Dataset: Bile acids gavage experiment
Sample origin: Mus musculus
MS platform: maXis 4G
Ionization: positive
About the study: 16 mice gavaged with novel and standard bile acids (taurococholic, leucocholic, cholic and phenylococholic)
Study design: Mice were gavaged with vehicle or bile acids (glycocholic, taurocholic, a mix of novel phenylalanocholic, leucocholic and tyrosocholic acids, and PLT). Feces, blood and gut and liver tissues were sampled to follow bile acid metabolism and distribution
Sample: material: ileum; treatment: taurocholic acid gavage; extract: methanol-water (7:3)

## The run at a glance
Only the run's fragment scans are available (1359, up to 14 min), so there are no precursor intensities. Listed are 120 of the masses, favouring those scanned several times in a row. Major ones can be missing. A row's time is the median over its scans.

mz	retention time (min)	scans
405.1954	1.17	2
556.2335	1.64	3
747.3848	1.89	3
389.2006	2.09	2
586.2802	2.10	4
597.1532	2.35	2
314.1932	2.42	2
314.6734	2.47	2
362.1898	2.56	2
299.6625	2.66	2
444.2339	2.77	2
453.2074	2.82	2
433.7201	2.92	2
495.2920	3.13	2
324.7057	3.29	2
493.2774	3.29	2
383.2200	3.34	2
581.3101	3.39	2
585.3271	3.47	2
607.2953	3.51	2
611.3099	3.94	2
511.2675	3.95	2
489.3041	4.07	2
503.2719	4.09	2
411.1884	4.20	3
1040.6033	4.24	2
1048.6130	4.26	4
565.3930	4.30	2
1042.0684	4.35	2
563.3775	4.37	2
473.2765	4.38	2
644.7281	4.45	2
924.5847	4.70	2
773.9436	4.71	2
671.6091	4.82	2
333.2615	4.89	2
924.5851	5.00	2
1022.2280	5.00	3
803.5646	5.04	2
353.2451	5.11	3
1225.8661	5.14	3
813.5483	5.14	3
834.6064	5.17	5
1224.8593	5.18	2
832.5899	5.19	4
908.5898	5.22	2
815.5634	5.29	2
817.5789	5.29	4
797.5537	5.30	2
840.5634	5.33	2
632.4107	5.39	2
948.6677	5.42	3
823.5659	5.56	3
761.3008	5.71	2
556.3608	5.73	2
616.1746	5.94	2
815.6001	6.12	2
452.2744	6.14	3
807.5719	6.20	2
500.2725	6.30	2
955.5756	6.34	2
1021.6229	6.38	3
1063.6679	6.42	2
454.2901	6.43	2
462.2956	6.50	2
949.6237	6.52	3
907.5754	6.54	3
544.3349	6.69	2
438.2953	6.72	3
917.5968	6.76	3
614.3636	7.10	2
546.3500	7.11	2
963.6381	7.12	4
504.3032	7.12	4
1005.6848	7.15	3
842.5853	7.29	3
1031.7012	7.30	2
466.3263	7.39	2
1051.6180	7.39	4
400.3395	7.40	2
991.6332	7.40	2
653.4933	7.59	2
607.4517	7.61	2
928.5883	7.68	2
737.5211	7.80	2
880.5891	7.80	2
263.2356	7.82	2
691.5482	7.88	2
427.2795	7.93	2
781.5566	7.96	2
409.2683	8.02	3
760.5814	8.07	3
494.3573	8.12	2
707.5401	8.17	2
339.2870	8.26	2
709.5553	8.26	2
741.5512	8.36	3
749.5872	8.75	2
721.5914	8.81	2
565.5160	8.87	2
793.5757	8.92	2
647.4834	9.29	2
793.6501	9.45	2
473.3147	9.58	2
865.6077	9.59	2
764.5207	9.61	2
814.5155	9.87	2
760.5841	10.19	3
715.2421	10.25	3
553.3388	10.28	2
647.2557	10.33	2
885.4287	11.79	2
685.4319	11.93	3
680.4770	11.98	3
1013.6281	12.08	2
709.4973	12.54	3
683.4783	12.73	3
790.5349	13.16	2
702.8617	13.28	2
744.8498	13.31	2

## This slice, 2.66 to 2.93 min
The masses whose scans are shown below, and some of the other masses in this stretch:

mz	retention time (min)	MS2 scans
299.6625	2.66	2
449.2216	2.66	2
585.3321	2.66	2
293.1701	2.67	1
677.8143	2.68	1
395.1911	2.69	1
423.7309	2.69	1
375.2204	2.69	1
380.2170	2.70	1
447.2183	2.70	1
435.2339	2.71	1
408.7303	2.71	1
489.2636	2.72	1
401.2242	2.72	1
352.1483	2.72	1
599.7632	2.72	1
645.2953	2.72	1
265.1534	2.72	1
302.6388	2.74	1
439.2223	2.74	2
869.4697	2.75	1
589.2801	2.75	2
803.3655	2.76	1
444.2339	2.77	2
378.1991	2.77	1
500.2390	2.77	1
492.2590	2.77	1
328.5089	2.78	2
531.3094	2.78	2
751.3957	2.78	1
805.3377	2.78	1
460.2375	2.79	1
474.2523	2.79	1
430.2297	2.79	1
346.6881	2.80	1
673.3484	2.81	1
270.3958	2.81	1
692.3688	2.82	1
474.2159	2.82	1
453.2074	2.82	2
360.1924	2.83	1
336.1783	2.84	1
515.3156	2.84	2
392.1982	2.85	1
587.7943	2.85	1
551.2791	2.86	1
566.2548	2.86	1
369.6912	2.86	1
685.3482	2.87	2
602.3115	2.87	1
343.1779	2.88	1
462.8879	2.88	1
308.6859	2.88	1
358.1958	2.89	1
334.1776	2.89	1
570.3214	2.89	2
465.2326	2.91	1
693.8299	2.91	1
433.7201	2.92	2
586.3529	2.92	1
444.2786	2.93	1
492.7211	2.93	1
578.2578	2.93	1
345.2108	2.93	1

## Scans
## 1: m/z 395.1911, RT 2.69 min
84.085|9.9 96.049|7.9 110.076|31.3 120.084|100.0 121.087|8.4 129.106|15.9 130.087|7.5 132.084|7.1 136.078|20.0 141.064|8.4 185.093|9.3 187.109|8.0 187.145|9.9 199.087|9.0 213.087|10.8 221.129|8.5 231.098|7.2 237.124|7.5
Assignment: Fragments with one fitting formula: 130.087 C6H12NO2+. No confident formula. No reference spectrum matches.

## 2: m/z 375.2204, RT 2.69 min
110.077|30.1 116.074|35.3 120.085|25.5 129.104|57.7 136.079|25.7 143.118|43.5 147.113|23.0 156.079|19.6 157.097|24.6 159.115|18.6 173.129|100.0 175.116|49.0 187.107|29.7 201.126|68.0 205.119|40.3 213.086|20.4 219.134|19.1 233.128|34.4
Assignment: Fragments with one fitting formula: 157.097 C7H13N2O2+, 143.118 C7H15N2O+. No confident formula. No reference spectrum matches.

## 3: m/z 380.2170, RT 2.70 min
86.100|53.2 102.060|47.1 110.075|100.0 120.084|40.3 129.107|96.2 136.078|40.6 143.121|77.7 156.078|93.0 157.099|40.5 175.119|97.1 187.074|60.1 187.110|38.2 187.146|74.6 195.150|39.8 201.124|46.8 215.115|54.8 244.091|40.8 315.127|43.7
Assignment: No confident formula. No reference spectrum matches.

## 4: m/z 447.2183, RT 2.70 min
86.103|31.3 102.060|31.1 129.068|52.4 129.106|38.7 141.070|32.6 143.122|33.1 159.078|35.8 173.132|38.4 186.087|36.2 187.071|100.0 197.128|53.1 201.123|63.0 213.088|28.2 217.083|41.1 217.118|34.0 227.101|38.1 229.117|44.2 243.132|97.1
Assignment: Ion formula probably C20H32N4NaO6+. Another ion of the same compound would help confirm this.
Peaks:
243.132 C9H20N2NaO4+
229.117 C8H18N2NaO4+
227.101 C8H16N2NaO4+
217.118 C9H17N2O4+
213.088 C9H13N2O4+
201.123 C9H17N2O3+
187.071 C7H11N2O4+
186.087 C7H12N3O3+
173.132 C13H17+
159.078 C9H12NaO+
141.070 C11H9+

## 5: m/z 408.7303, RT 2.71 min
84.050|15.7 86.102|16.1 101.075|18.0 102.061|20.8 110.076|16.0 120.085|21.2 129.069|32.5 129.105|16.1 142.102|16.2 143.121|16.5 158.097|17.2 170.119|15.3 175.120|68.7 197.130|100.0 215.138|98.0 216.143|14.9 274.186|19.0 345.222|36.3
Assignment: Fragments with one fitting formula: 158.097 C11H12N+, 129.069 C10H9+. No confident formula. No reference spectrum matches.

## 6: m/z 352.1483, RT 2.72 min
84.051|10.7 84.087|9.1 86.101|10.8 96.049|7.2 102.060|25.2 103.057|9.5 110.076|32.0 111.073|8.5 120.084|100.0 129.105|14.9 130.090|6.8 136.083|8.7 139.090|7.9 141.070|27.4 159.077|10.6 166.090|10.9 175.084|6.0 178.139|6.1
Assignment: Ion formula probably C16H22N3O6+. Much of the strong signal is not assigned to this ion.

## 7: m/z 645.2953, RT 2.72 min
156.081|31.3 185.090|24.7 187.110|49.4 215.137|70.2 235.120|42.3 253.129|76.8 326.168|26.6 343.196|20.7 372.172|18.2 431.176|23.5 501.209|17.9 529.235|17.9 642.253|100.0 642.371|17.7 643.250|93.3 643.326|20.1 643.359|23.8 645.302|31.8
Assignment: Fragments with one fitting formula: 156.081 C11H10N+. No confident formula. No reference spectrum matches.

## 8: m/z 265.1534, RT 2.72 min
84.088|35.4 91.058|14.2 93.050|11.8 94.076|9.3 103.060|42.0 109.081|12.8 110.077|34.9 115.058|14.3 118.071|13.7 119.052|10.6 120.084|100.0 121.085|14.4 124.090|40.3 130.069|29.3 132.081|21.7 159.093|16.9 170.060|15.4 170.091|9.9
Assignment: Ion C14H21N2O3+, likely [M+H]+ of C14H20N2O3; structure open. Much of the strong signal is not assigned to this ion.

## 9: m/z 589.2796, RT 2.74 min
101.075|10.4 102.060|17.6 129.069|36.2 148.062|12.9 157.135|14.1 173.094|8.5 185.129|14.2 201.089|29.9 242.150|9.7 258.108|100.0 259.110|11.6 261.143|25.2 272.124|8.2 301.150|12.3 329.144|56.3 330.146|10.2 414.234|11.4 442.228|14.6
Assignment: Ion C24H41N6O11+, likely [M+H]+ of C24H40N6O11; structure open.
Peaks:
329.144 C12H25O10+
272.124 C11H18N3O5+
258.108 C10H16N3O5+
242.150 C11H20N3O3+
201.089 C9H9N6+
185.129 C9H17N2O2+
148.062 C6H6N5+
129.069 C10H9+

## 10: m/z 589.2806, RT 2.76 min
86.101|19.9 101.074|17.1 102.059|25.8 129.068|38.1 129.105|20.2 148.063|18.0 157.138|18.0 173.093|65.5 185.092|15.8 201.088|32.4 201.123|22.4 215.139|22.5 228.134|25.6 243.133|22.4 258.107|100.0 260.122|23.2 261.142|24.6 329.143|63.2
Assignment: Ion C24H41N6O11+, likely [M+H]+ of C24H40N6O11; structure open.
Peaks:
260.122 C8H16N6O4+•
228.134 C10H18N3O3+
215.139 C10H19N2O3+
201.123 C9H17N2O3+
201.088 C9H9N6+
185.092 C8H13N2O3+
173.093 C7H13N2O3+
148.063 C6H6N5+

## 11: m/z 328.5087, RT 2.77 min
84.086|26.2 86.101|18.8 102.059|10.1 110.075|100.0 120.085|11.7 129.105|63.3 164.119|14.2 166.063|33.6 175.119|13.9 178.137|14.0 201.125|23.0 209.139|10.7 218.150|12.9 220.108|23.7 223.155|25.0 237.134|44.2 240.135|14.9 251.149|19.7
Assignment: No confident formula. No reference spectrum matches.

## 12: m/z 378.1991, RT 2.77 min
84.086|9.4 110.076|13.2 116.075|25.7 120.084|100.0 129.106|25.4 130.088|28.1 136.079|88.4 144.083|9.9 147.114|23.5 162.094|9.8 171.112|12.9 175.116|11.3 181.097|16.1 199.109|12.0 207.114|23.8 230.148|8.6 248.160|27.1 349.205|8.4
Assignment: No confident formula. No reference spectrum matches.

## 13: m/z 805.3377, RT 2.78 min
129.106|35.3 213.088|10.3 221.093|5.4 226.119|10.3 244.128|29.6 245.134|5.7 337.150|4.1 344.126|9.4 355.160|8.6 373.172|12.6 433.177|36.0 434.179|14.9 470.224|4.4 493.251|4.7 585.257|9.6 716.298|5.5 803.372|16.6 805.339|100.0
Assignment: Ion formula probably C32H53N8O14S+.
Peaks:
805.339 C32H53N8O14S+ (precursor)
226.119 C10H16N3O3+

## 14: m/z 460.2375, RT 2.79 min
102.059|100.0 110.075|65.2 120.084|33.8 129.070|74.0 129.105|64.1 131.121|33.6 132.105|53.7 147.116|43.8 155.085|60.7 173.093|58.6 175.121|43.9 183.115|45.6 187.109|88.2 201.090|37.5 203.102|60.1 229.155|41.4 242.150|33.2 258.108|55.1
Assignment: Ion formula probably C19H34N5O8+. This scan alone may not settle the call.
Peaks:
258.108 C10H16N3O5+
242.150 C11H20N3O3+
229.155 C11H21N2O3+
203.102 C8H15N2O4+
201.090 C11H11N3O+•
173.093 C7H13N2O3+
155.085 C12H11+
129.070 C10H9+
Ranked candidates for C19H33N5O8 [M+H]+:
CC(C)CC(NC(=O)C(CC(=O)O)NC(=O)C(CC(N)=O)NC(=O)C(N)C(C)C)C(=O)O 14%
CCC(C)C(NC(=O)C(CC(=O)O)NC(=O)C(CC(N)=O)NC(=O)C(N)C(C)C)C(=O)O (in silico) 3%
other 83%

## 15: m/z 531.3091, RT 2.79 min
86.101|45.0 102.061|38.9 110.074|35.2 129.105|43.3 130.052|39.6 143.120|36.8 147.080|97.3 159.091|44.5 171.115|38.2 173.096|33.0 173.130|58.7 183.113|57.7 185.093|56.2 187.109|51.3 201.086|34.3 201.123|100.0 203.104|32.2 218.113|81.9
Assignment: Fragments with one fitting formula: 159.091 C10H11N2+. Possible markers: 159.091 (tryptophan immonium). No confident formula. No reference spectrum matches.

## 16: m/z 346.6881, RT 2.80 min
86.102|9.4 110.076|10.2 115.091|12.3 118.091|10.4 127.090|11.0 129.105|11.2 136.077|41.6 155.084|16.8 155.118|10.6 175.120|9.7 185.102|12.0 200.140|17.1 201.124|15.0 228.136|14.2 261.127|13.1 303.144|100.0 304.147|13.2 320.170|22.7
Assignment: No confident formula. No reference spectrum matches.

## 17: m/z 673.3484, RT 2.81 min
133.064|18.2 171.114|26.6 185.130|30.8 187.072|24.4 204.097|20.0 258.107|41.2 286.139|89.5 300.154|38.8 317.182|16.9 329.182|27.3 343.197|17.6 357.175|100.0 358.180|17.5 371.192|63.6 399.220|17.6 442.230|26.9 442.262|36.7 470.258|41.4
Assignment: Ion C28H49N8O11+, likely [M+H]+ of C28H48N8O11; structure open. Class: Carboxylic acids and derivatives.
Peaks:
442.262 C15H36N7O8+
399.220 C13H31N6O8+
357.175 C14H29O10+
286.139 C12H20N3O5+
187.072 C7H11N2O4+
133.064 C9H9O+

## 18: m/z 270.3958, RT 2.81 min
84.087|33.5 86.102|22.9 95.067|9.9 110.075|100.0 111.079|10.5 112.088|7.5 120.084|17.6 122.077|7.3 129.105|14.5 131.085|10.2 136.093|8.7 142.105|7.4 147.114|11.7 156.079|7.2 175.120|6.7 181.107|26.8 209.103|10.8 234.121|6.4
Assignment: No confident formula. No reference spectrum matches.

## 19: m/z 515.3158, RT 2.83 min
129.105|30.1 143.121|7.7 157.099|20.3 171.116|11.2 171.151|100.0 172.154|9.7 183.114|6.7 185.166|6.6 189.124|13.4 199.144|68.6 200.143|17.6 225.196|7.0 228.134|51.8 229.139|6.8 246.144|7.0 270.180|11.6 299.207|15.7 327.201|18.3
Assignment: Ion C23H43N6O7+, likely [M+H]+ of C23H42N6O7; structure open.
Peaks:
299.207 C14H27N4O3+
228.134 C10H18N3O3+
225.196 C13H25N2O+
200.143 C14H18N+
199.144 C10H19N2O2+
189.124 C8H17N2O3+
185.166 C10H21N2O+
183.114 C9H15N2O2+
Ranked candidates for C23H42N6O7 [M+H]+:
CC(NC(=O)C(NC(=O)CNC(=O)C(C)NC(=O)C(NC(=O)C(N)C(C)C)C(C)C)C(C)C)C(=O)O (in silico) 17%
other 83%

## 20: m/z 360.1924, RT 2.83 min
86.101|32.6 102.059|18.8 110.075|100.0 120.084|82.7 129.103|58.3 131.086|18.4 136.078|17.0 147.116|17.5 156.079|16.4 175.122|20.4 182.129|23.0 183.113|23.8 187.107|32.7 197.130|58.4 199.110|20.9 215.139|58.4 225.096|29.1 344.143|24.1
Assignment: Fragments with one fitting formula: 131.086 C10H11+. No confident formula. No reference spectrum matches.

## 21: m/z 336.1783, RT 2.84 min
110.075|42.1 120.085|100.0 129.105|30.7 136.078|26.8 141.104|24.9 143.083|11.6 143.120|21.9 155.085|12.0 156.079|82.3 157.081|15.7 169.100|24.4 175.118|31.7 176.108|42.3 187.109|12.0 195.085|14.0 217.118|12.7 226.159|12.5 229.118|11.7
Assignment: Ion formula probably C18H26NO5+. This scan alone may not settle the call. Much of the strong signal is not assigned to this ion.

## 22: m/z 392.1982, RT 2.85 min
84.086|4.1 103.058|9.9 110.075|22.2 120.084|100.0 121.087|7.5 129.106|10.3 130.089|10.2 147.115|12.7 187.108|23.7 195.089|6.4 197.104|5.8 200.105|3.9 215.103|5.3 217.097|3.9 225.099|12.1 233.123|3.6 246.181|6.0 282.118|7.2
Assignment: Ranked ion formulas (unconfirmed): C20H30N3O3S+, score 0.13. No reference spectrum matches.

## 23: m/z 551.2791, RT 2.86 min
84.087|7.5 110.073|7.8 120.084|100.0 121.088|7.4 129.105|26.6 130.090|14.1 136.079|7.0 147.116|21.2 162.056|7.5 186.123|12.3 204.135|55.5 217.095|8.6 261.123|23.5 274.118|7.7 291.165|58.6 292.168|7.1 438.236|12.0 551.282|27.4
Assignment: Ion C25H39N6O8+, likely [M+H]+ of C25H38N6O8; structure open.
Peaks:
551.282 C25H39N6O8+ (precursor)
438.236 C20H32N5O6+
291.165 C11H23N4O5+
274.118 C14H16N3O3+
261.123 C14H17N2O3+
204.135 C8H18N3O3+
Ranked candidates for C25H38N6O8 [M+H]+:
CC(=O)NC(C)C(=O)NC(Cc1ccccc1)C(=O)NC(CO)C(=O)NCC(=O)NC(CCCCN)C(=O)O (in silico) 23%
other 77%

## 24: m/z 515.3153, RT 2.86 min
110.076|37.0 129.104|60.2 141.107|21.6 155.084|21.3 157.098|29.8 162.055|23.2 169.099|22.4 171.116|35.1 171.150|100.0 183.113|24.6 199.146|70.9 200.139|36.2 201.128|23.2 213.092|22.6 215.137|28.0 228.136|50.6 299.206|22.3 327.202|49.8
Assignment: Ion C23H43N6O7+, likely [M+H]+ of C23H42N6O7; structure open. This scan alone may not settle the call.
Peaks:
327.202 C15H27N4O4+
213.092 C14H13O2+
201.128 C14H17O+
200.139 C9H18N3O2+
183.113 C9H15N2O2+
171.116 C13H15+
162.055 C9H8NO2+
157.098 C7H13N2O2+
Ranked candidates for C23H42N6O7 [M+H]+:
CC(NC(=O)C(NC(=O)CNC(=O)C(C)NC(=O)C(NC(=O)C(N)C(C)C)C(C)C)C(C)C)C(=O)O (in silico) 14%
other 86%

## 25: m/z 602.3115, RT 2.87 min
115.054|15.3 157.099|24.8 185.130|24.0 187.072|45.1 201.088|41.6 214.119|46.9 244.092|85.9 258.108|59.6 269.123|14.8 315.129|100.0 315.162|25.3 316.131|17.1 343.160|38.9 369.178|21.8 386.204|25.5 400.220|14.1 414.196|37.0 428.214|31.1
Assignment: Ion C25H44N7O10+, likely [M+H]+ of C25H43N7O10; structure open.
Peaks:
428.214 C18H30N5O7+
244.092 C9H14N3O5+
214.119 C9H16N3O3+
115.054 C9H7+

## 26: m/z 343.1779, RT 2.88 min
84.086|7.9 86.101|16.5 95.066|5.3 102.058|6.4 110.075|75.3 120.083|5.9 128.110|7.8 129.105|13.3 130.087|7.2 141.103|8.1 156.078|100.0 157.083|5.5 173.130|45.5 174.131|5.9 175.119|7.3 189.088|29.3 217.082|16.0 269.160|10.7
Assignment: Fragments with one fitting formula: 141.103 C7H13N2O+, 130.087 C6H12NO2+. No confident formula. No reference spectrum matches.

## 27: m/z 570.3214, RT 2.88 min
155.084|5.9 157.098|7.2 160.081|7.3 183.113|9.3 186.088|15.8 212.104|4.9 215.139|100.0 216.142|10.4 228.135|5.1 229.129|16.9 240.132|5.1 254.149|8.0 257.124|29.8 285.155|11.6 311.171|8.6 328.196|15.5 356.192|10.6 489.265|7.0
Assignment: Ion C25H44N7O8+, likely [M+H]+ of C25H43N7O8; structure open.
Peaks:
489.265 C20H37N6O8+ loss of C5H7N
356.192 C15H26N5O5+
328.196 C13H30NO8+
254.149 C12H20N3O3+
229.129 C9H17N4O3+
228.135 C10H18N3O3+
215.139 C10H19N2O3+
186.088 C7H12N3O3+
183.113 C9H15N2O2+
157.098 C7H13N2O2+

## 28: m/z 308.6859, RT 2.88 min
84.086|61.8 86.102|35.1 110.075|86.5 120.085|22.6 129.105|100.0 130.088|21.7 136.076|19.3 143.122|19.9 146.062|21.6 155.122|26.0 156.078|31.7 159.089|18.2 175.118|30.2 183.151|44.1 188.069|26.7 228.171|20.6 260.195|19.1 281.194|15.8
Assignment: No confident formula. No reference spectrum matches.

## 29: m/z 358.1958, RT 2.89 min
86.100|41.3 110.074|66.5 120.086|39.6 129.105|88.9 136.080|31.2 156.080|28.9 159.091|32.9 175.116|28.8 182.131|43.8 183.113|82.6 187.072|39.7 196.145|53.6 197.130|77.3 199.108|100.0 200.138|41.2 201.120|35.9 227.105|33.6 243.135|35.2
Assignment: Mass differences fit C6H10O5 to 196.145. Fragments with one fitting formula: 159.091 C10H11N2+. Possible markers: 159.091 (tryptophan immonium). No confident formula. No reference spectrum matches.

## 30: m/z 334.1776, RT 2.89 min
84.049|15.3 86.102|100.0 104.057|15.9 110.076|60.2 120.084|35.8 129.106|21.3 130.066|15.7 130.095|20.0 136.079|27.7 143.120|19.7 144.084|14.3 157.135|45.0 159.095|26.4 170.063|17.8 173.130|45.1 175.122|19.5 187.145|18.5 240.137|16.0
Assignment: Ion formula probably C14H28N3O4S+. This scan alone may not settle the call.

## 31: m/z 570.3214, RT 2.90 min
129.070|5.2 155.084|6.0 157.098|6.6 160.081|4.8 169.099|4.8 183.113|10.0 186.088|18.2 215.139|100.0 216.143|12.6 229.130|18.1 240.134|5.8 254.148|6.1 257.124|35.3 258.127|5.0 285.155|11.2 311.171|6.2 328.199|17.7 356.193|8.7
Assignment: Ion C25H44N7O8+, likely [M+H]+ of C25H43N7O8; structure open.
Peaks:
356.193 C15H26N5O5+
328.199 C14H26N5O4+
240.134 C11H18N3O3+
229.130 C9H17N4O3+
215.139 C10H19N2O3+
186.088 C7H12N3O3+
183.113 C9H15N2O2+
129.070 C10H9+

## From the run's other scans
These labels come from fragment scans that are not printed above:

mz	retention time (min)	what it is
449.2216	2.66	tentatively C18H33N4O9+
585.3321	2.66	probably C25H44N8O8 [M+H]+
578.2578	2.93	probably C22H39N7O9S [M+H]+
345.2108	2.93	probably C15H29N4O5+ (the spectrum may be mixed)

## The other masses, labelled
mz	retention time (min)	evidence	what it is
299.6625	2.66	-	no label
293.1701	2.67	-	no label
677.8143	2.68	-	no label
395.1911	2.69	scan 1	no label
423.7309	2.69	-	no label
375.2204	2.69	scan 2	no label
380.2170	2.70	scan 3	no label
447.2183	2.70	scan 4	tentatively C20H32N4NaO6+
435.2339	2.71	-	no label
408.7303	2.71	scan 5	no label
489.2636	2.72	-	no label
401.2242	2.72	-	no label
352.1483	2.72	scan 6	tentatively C16H22N3O6+ (the spectrum may be mixed)
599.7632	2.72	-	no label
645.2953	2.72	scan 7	no label
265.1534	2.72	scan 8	probably C14H20N2O3 [M+H]+ (the spectrum may be mixed)
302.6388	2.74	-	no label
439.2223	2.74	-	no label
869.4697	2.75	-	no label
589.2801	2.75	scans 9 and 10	probably C24H40N6O11 [M+H]+
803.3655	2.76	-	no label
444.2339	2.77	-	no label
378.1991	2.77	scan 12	no label
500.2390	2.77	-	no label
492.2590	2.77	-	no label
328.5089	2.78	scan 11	no label
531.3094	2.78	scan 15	no label
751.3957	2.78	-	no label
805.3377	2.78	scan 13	tentatively C32H53N8O14S+
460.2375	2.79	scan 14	tentatively C19H34N5O8+
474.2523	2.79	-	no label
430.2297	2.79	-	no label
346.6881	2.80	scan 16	no label
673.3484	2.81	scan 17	probably C28H48N8O11 [M+H]+
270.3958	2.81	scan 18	no label
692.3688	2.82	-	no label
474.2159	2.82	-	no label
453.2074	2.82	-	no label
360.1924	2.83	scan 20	no label
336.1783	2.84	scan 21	tentatively C18H26NO5+ (the spectrum may be mixed)
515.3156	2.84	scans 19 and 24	probably C23H42N6O7 [M+H]+
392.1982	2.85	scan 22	no label
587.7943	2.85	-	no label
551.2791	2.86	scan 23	probably C25H38N6O8 [M+H]+
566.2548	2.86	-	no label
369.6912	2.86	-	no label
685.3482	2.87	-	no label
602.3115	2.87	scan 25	probably C25H43N7O10 [M+H]+
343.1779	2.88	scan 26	no label
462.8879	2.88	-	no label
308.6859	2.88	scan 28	no label
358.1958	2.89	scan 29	no label
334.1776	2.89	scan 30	tentatively C14H28N3O4S+
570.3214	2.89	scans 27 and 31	probably C25H43N7O8 [M+H]+
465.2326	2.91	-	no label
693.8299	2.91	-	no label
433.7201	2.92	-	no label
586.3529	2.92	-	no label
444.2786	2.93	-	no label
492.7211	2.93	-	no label